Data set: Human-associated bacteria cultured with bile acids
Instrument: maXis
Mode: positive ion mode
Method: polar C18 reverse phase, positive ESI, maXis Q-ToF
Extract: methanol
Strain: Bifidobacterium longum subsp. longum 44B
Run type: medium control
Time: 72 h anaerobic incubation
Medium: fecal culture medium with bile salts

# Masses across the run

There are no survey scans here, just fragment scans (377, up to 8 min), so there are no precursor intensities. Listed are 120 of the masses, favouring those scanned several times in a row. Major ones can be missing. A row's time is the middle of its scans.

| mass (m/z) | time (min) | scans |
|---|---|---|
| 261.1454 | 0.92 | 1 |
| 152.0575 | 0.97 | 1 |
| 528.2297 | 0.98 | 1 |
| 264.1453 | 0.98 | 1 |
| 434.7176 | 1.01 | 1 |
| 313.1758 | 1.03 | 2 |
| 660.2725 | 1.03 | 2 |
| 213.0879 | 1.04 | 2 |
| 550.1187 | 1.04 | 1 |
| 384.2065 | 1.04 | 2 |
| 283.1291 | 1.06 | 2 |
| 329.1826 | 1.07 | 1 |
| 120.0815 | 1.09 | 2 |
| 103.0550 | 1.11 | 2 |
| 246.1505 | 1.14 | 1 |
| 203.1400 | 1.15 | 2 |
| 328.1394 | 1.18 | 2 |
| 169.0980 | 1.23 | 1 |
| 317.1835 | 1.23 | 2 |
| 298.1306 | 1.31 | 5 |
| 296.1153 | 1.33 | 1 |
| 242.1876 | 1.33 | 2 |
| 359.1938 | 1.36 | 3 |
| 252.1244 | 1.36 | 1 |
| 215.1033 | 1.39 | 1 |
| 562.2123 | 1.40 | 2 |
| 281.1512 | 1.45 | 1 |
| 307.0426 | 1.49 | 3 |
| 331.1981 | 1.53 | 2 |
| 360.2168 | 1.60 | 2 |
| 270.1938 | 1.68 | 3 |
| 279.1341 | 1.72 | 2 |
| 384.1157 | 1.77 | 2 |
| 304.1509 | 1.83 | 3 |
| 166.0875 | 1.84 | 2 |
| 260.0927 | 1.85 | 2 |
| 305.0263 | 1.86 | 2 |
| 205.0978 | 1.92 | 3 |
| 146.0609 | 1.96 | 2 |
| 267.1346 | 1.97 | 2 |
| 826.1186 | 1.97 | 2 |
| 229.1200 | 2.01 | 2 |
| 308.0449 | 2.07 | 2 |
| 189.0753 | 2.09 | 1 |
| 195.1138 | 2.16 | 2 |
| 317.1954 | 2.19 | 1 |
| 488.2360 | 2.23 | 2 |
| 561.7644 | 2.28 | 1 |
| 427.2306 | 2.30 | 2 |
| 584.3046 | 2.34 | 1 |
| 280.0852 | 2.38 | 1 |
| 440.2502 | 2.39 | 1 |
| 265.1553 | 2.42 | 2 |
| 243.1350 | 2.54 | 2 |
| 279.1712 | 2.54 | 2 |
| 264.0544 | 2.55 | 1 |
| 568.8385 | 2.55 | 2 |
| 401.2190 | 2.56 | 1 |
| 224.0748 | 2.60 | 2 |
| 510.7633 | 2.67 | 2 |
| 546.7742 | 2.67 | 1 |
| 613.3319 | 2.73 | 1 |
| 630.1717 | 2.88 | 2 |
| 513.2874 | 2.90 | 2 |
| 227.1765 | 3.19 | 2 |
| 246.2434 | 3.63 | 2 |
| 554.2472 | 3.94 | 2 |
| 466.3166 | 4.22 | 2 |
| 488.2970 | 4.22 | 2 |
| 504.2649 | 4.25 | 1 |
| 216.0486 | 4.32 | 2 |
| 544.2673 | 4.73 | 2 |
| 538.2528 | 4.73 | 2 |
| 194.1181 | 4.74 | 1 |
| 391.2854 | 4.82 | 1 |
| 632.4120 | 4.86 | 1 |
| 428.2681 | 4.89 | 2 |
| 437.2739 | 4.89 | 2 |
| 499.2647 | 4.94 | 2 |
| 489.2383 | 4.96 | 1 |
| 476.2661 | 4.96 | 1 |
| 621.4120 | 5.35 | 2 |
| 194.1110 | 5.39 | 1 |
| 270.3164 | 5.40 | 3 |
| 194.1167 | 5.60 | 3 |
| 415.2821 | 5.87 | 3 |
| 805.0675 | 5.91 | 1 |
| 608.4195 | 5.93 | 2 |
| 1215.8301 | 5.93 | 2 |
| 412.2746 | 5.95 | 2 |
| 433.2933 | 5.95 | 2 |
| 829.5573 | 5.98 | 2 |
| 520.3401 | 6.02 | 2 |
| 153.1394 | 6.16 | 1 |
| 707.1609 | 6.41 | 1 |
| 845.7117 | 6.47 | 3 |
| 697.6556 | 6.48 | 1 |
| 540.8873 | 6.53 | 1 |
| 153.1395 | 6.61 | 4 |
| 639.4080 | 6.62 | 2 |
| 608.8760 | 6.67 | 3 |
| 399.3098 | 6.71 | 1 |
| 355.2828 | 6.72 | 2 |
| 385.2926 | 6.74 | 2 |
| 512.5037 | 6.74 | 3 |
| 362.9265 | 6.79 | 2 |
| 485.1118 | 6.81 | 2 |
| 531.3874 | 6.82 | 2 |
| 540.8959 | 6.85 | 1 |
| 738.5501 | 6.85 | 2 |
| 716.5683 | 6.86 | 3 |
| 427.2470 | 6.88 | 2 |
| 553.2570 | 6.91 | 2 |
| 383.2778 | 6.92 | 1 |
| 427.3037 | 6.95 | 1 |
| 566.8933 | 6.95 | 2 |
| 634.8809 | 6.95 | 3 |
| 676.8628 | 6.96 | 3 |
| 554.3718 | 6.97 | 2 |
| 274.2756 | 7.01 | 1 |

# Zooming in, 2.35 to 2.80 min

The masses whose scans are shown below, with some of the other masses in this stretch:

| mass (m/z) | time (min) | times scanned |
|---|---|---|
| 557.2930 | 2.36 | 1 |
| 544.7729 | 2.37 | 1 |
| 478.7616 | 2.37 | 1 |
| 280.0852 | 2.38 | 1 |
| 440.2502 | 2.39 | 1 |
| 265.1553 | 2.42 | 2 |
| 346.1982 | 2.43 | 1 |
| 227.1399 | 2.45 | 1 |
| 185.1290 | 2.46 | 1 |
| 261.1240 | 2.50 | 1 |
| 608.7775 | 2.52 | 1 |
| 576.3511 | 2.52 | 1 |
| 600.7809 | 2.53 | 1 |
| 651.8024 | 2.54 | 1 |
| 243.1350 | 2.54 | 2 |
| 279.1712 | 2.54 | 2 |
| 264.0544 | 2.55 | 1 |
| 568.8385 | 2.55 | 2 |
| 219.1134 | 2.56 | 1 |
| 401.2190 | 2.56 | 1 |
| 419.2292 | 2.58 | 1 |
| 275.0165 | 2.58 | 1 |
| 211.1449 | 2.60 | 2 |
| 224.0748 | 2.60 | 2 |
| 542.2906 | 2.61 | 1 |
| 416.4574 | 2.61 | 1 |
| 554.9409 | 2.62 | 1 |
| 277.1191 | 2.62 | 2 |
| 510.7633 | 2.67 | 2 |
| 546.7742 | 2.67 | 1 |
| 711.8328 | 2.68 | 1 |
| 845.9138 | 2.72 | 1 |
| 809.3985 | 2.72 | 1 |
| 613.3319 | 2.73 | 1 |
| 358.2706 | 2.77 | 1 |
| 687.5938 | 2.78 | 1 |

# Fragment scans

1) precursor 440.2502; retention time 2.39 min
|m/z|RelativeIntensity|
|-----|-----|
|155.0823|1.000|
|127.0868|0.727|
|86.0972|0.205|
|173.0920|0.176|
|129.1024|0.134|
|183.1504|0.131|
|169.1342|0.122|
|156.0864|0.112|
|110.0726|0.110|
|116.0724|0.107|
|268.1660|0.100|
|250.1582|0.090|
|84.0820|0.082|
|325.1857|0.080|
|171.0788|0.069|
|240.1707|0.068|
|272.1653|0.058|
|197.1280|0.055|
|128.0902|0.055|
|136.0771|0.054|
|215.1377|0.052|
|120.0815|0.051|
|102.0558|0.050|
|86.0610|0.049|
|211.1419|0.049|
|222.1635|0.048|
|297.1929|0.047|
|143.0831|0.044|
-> Tentatively CC(C)CC(NC(=O)C1CCCN1C(=O)CN)C(=O)NCC(=O)N1CCCC1C(=O)O or a related isomer (C20H33N5O6, [M+H]+). (p = 0.51). Class: Polypeptides.
Ranked candidates for C20H33N5O6 [M+H]+: CC(C)CC(NC(=O)C1CCCN1C(=O)CN)C(=O)NCC(=O)N1CCCC1C(=O)O, p=0.39; CCC(C)C(NC(=O)C1CCCN1C(=O)CN)C(=O)NCC(=O)N1CCCC1C(=O)O, p=0.15; something else, p=0.46
Peak assignments: m/z 325.1857 C15H25N4O4+; m/z 297.1929 C14H25N4O3+; m/z 272.1653 C17H22NO2+; m/z 268.1660 C13H22N3O3+; m/z 250.1582 C18H20N+; m/z 240.1707 C12H22N3O2+; m/z 197.1280 C10H17N2O2+; m/z 173.0920 C7H13N2O3+; m/z 169.1342 C9H17N2O+; m/z 155.0823 C7H11N2O2+; m/z 129.1024 C6H13N2O+; m/z 127.0868 C6H11N2O+; m/z 120.0815 C8H10N+; m/z 102.0558 C4H8NO2+; m/z 86.0972 C5H12N+; m/z 86.0610 C4H8NO+

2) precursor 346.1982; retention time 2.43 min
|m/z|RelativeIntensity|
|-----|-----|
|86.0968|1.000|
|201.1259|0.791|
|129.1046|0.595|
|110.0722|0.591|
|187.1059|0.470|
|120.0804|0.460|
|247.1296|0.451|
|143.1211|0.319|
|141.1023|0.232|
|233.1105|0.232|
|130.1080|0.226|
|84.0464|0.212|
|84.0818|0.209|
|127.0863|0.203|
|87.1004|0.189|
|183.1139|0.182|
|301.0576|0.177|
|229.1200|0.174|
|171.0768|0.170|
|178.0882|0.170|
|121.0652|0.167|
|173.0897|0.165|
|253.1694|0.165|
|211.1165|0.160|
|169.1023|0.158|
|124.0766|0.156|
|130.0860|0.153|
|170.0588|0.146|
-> Ion formula C15H28N3O6+; adduct and structure open. This scan alone may not settle the call.

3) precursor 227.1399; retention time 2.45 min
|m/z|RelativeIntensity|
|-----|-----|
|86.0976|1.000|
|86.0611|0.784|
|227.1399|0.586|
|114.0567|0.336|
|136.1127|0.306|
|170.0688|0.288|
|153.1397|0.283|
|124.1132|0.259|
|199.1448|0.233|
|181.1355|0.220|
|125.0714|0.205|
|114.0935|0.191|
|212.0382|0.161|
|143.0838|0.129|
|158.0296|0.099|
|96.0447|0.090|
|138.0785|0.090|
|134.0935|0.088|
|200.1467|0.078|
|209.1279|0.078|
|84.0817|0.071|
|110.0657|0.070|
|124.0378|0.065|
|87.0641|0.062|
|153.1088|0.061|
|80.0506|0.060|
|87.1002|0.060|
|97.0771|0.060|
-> Ion formula C11H19N2O3+; adduct and structure open. This scan alone may not settle the call.

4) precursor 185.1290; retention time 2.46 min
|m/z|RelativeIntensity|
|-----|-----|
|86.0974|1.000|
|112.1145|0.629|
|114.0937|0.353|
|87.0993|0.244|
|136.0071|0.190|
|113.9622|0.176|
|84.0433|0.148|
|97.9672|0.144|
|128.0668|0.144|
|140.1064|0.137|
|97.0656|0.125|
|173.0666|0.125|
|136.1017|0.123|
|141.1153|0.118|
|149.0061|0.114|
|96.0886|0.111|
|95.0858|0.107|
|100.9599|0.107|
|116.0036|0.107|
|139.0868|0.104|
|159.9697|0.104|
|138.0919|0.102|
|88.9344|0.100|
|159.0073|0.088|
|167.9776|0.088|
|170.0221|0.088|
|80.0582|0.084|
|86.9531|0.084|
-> Best ion formula, uncertain: C9H17N2O2+. Much of the strong signal is not assigned to this ion.

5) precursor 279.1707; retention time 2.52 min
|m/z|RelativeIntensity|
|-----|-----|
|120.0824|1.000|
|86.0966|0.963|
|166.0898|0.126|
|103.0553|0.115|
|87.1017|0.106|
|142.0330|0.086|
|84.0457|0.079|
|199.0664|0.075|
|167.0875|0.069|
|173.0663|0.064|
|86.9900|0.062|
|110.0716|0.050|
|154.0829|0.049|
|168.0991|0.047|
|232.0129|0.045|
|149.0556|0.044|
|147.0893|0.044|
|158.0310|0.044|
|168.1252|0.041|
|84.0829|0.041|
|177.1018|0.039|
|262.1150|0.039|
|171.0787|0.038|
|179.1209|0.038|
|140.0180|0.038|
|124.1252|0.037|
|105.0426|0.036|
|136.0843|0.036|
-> Ion formula C15H23N2O3+; adduct and structure open. Much of the strong signal is not assigned to this ion.

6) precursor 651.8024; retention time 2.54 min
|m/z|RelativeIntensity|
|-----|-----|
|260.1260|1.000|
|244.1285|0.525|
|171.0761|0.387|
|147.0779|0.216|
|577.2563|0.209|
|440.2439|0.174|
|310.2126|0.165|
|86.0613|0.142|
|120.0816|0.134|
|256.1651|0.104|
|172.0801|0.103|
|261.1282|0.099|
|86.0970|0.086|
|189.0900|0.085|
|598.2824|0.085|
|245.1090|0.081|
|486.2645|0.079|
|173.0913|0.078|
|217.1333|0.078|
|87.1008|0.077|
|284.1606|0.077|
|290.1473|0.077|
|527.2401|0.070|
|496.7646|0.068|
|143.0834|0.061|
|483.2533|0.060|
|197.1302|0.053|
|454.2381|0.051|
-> By mass alone: 173.0913 C7H13N2O3+, 171.0761 C7H11N2O3+, 120.0816 C8H10N+, 86.0970 C5H12N+. No confident formula. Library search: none.

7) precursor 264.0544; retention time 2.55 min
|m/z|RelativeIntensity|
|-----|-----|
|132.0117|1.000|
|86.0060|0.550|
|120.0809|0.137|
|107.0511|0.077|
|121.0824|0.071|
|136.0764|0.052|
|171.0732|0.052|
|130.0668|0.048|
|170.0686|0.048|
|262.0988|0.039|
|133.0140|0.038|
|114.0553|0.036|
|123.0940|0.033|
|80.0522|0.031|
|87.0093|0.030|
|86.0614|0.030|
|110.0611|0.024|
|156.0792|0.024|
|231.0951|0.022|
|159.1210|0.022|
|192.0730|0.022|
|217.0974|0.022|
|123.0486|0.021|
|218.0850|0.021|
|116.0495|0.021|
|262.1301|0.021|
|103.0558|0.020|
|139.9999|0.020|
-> Best ion formula, uncertain: C9H14NO6S+. This scan alone may not settle the call. (p = 0.64).
Peak assignments: m/z 136.0764 C8H10NO+; m/z 132.0117 C4H6NO2S+; m/z 120.0809 C8H10N+; m/z 86.0060 C3H4NS+

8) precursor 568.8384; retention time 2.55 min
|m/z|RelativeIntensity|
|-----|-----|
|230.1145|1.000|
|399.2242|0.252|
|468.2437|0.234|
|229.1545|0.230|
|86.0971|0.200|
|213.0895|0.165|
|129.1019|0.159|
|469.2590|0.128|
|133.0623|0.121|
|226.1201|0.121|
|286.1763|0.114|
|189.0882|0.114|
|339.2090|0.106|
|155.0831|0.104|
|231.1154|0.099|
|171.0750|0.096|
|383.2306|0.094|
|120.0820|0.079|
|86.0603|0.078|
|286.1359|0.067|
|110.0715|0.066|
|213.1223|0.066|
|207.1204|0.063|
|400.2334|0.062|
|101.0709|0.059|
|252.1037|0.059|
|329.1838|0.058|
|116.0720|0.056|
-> By mass alone: 101.0709 C4H9N2O+, 86.0971 C5H12N+, 86.0603 C4H8NO+. No confident formula. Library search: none.

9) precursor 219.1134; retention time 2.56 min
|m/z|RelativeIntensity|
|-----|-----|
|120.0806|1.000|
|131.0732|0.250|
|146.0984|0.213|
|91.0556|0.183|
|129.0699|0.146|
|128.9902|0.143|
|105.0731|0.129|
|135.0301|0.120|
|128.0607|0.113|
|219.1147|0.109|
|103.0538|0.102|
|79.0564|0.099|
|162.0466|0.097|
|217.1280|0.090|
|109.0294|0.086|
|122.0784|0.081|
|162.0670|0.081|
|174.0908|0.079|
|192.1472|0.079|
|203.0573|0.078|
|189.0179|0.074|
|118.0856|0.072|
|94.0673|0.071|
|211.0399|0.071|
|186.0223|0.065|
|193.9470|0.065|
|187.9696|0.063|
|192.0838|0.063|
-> Ion C12H15N2O2+, likely [M+H]+ of C12H14N2O2; structure open. (p = 0.79).
Peak assignments: m/z 219.1147 precursor; m/z 174.0908 C11H12NO+; m/z 131.0732 C9H9N+•; m/z 129.0699 C10H9+; m/z 120.0806 C8H10N+; m/z 103.0538 C8H7+

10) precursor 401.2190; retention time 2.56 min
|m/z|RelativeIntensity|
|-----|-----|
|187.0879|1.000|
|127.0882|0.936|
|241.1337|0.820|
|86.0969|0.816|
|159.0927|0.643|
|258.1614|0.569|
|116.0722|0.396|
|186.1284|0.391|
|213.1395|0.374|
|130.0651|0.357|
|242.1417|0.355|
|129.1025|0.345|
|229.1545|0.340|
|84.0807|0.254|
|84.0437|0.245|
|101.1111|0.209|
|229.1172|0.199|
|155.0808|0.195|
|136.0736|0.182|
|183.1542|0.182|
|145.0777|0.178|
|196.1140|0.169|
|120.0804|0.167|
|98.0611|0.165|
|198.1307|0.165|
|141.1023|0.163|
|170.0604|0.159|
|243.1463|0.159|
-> Ion formula C21H29N4O4+; adduct and structure open. (p = 0.98). Class: Carboxylic acids and derivatives.
Peak assignments: m/z 242.1417 C15H18N2O+•; m/z 241.1337 C15H17N2O+; m/z 229.1545 C11H21N2O3+; m/z 229.1172 C10H17N2O4+; m/z 213.1395 C14H17N2+; m/z 186.1284 C13H16N+; m/z 170.0604 C11H8NO+; m/z 155.0808 C7H11N2O2+; m/z 141.1023 C7H13N2O+; m/z 130.0651 C9H8N+; m/z 129.1025 C6H13N2O+; m/z 120.0804 C8H10N+; m/z 86.0969 C5H12N+; m/z 84.0807 C5H10N+; m/z 84.0437 C4H6NO+

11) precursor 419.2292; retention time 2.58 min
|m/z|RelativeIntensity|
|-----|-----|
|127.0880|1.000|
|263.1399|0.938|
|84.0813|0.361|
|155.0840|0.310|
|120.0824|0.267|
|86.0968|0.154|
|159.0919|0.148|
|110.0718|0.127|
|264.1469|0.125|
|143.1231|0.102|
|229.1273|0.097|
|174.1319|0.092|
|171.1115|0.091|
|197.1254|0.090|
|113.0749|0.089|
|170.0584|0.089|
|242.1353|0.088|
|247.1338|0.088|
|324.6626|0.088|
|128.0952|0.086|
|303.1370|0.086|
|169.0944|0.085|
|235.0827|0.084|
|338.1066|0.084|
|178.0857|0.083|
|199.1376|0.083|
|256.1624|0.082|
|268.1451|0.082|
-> Best ion formula, uncertain: C21H31N4O5+. (p = 0.55).
Peak assignments: m/z 268.1451 C16H18N3O+; m/z 264.1469 C14H20N2O3+•; m/z 263.1399 C14H19N2O3+; m/z 247.1338 C15H19O3+; m/z 235.0827 C10H11N4O3+; m/z 197.1254 C5H17N4O4+; m/z 178.0857 C10H12NO2+; m/z 159.0919 C10H11N2+; m/z 110.0718 C5H8N3+; m/z 86.0968 C5H12N+; m/z 84.0813 C5H10N+

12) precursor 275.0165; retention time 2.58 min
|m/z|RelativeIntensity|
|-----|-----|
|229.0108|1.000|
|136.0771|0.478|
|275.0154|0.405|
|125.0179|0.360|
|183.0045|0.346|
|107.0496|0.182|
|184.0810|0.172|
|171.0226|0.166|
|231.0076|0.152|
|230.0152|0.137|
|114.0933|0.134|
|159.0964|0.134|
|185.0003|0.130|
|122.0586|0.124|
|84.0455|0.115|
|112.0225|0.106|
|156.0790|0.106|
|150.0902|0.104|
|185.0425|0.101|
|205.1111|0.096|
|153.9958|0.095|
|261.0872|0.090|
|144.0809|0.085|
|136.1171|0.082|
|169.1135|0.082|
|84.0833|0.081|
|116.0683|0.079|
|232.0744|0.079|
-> Best ion formula, uncertain: C11H8NaO7+. Much of the strong signal is not assigned to this ion.

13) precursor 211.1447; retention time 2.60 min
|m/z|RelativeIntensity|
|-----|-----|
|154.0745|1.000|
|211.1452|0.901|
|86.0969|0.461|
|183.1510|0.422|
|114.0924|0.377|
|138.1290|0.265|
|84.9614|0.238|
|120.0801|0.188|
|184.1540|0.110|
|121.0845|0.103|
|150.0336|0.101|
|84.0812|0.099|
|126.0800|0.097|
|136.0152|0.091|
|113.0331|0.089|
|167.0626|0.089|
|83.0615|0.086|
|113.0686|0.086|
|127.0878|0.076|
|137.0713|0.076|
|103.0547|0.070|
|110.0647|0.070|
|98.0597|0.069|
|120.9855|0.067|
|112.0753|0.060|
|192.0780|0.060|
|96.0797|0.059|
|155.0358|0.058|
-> Tentatively Cyclo(proline-leucine), CC(C)CC1NC(=O)C2CCCN2C1=O or a related isomer (C11H18N2O2, [M+H]+). (p = 0.56). Class: Carboxylic acids and derivatives.
Peak assignments: m/z 211.1452 precursor; m/z 154.0745 C7H10N2O2+•; m/z 137.0713 C7H9N2O+; m/z 120.0801 C8H10N+; m/z 112.0753 C6H10NO+; m/z 103.0547 C8H7+; m/z 98.0597 C5H8NO+; m/z 86.0969 C5H12N+; m/z 84.0812 C5H10N+

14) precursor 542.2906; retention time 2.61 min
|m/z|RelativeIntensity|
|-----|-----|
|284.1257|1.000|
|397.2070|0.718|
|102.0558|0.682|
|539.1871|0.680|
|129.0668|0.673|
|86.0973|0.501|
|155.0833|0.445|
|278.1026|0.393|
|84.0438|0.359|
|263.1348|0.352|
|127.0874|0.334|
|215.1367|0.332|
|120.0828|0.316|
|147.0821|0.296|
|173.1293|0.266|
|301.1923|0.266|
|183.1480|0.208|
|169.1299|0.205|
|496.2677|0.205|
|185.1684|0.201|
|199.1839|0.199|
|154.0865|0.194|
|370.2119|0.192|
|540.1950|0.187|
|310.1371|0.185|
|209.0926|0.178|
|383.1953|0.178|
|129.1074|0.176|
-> By mass alone: 154.0865 C8H12NO2+, 127.0874 C6H11N2O+, 102.0558 C4H8NO2+, 86.0973 C5H12N+, 84.0438 C4H6NO+. No confident formula. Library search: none.

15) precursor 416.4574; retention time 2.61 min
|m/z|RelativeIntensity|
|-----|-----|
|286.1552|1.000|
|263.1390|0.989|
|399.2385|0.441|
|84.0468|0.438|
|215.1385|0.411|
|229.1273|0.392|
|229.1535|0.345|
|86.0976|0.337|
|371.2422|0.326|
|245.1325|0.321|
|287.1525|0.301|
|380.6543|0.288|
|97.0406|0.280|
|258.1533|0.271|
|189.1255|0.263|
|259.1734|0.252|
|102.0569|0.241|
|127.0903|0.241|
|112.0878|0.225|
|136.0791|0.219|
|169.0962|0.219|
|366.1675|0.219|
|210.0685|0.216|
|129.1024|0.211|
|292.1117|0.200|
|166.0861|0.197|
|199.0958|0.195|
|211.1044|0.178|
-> By mass alone: 129.1024 C6H13N2O+, 97.0406 C4H5N2O+. No confident formula. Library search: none.

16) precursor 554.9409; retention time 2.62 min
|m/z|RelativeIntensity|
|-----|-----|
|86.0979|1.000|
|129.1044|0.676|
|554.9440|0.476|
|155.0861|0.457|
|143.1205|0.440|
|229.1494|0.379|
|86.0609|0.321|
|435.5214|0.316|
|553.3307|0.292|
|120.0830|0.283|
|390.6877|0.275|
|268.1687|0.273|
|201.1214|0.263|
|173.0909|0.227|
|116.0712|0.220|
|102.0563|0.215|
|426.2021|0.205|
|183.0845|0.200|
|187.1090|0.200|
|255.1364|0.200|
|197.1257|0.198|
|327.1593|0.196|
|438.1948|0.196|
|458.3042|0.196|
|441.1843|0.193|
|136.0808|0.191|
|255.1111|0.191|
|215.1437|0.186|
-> By mass alone: 155.0861 C12H11+, 116.0712 C5H10NO2+, 86.0609 C4H8NO+. No confident formula. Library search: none.

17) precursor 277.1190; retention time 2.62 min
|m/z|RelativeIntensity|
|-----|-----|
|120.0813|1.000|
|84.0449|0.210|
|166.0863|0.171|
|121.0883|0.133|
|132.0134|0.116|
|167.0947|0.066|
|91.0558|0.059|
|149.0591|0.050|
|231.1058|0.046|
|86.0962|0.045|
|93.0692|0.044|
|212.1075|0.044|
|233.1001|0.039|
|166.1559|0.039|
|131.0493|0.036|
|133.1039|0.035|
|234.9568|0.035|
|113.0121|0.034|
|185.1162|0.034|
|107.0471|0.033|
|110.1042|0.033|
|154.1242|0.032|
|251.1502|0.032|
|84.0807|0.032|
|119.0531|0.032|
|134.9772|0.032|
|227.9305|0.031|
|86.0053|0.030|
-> Ion C14H17N2O4+, likely [M+H]+ of C14H16N2O4; structure open. (p = 0.84). Class: Carboxylic acids and derivatives.
Peak assignments: m/z 166.0863 C9H12NO2+; m/z 149.0591 C9H9O2+; m/z 121.0883 C8H11N+•; m/z 120.0813 C8H10N+; m/z 93.0692 C7H9+; m/z 86.0962 C5H12N+; m/z 84.0449 C4H6NO+

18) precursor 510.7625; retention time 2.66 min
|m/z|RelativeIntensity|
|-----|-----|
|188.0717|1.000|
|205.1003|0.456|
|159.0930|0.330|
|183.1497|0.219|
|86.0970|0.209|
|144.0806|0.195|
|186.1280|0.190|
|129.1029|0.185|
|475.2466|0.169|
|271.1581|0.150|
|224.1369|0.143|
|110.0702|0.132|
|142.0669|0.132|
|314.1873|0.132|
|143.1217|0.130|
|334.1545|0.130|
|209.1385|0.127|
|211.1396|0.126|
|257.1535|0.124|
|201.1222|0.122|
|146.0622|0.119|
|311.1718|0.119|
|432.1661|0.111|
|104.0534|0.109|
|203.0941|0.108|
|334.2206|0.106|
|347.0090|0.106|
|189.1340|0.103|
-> By mass alone: 144.0806 C10H10N+, 129.1029 C6H13N2O+, 86.0970 C5H12N+. No confident formula. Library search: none.

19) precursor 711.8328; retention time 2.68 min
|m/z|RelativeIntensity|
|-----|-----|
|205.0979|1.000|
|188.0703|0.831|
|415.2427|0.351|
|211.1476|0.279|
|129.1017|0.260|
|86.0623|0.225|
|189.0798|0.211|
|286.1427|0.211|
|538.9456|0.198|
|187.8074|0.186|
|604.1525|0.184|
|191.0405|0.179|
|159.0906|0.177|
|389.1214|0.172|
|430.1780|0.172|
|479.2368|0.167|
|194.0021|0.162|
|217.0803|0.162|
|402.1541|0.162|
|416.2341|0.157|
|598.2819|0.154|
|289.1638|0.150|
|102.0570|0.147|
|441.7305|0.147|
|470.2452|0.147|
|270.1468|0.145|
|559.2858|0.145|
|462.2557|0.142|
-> No confident formula. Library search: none.

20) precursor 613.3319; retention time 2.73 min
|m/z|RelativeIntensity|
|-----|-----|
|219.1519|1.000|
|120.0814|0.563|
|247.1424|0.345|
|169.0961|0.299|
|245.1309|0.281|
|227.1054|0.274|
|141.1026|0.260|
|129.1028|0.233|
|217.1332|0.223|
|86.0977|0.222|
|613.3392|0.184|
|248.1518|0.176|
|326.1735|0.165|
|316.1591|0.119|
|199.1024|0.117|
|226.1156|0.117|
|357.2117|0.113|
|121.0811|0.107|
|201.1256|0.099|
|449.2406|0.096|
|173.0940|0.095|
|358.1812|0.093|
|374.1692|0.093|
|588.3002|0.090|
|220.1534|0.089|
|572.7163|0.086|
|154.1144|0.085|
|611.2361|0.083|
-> By mass alone: 141.1026 C7H13N2O+, 129.1028 C6H13N2O+, 120.0814 C8H10N+. No confident formula. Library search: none.

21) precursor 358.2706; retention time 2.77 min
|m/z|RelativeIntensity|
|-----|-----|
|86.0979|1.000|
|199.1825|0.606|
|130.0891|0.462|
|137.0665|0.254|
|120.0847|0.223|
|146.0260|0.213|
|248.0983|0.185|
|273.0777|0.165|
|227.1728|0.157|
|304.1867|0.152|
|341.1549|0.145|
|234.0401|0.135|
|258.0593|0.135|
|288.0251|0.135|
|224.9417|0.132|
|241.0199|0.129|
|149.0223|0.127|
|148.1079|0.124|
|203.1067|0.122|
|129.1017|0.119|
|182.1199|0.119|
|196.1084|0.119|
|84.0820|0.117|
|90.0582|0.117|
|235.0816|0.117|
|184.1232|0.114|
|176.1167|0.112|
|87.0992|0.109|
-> Ion formula C18H36N3O4+; adduct and structure open. This scan alone may not settle the call. Much of the strong signal is not assigned to this ion.

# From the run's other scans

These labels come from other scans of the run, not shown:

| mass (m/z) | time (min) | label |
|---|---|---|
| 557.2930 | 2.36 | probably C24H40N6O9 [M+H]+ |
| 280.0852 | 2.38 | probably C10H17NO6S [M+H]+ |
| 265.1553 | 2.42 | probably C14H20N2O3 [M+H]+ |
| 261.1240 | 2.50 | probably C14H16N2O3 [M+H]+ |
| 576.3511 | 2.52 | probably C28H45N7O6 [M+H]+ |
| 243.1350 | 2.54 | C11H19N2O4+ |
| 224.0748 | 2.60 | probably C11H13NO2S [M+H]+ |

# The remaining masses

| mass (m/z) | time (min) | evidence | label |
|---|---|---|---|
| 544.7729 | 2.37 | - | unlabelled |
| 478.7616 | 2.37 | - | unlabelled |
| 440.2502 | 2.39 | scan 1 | tentatively CC(C)CC(NC(=O)C1CCCN1C(=O)CN)C(=O)NCC(=O)N1CCCC1C(=O)O or an isomer, C20H33N5O6 [M+H]+ |
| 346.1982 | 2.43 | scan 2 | probably C15H28N3O6+ |
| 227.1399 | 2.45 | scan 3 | probably C11H19N2O3+ |
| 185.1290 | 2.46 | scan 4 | tentatively C9H17N2O2+ (the spectrum may be mixed) |
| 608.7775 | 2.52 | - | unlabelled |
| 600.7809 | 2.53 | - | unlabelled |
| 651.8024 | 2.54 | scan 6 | unlabelled |
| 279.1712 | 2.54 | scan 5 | probably C15H23N2O3+ (the spectrum may be mixed) |
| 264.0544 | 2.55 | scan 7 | tentatively C9H14NO6S+ |
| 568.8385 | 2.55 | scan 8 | unlabelled |
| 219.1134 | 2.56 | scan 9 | probably C12H14N2O2 [M+H]+ |
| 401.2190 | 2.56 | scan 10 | C21H29N4O4+ |
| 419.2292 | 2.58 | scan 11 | tentatively C21H31N4O5+ |
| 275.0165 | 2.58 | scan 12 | tentatively C11H8NaO7+ (the spectrum may be mixed) |
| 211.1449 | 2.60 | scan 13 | tentatively Cyclo(proline-leucine) or an isomer, C11H18N2O2 [M+H]+ |
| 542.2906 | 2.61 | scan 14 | unlabelled |
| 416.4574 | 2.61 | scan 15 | unlabelled |
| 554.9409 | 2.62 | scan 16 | unlabelled |
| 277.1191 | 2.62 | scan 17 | probably C14H16N2O4 [M+H]+ |
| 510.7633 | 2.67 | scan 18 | unlabelled |
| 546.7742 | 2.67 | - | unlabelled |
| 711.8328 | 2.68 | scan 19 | unlabelled |
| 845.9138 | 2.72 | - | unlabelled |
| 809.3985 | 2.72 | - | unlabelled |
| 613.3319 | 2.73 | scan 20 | unlabelled |
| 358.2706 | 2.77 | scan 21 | probably C18H36N3O4+ (the spectrum may be mixed) |
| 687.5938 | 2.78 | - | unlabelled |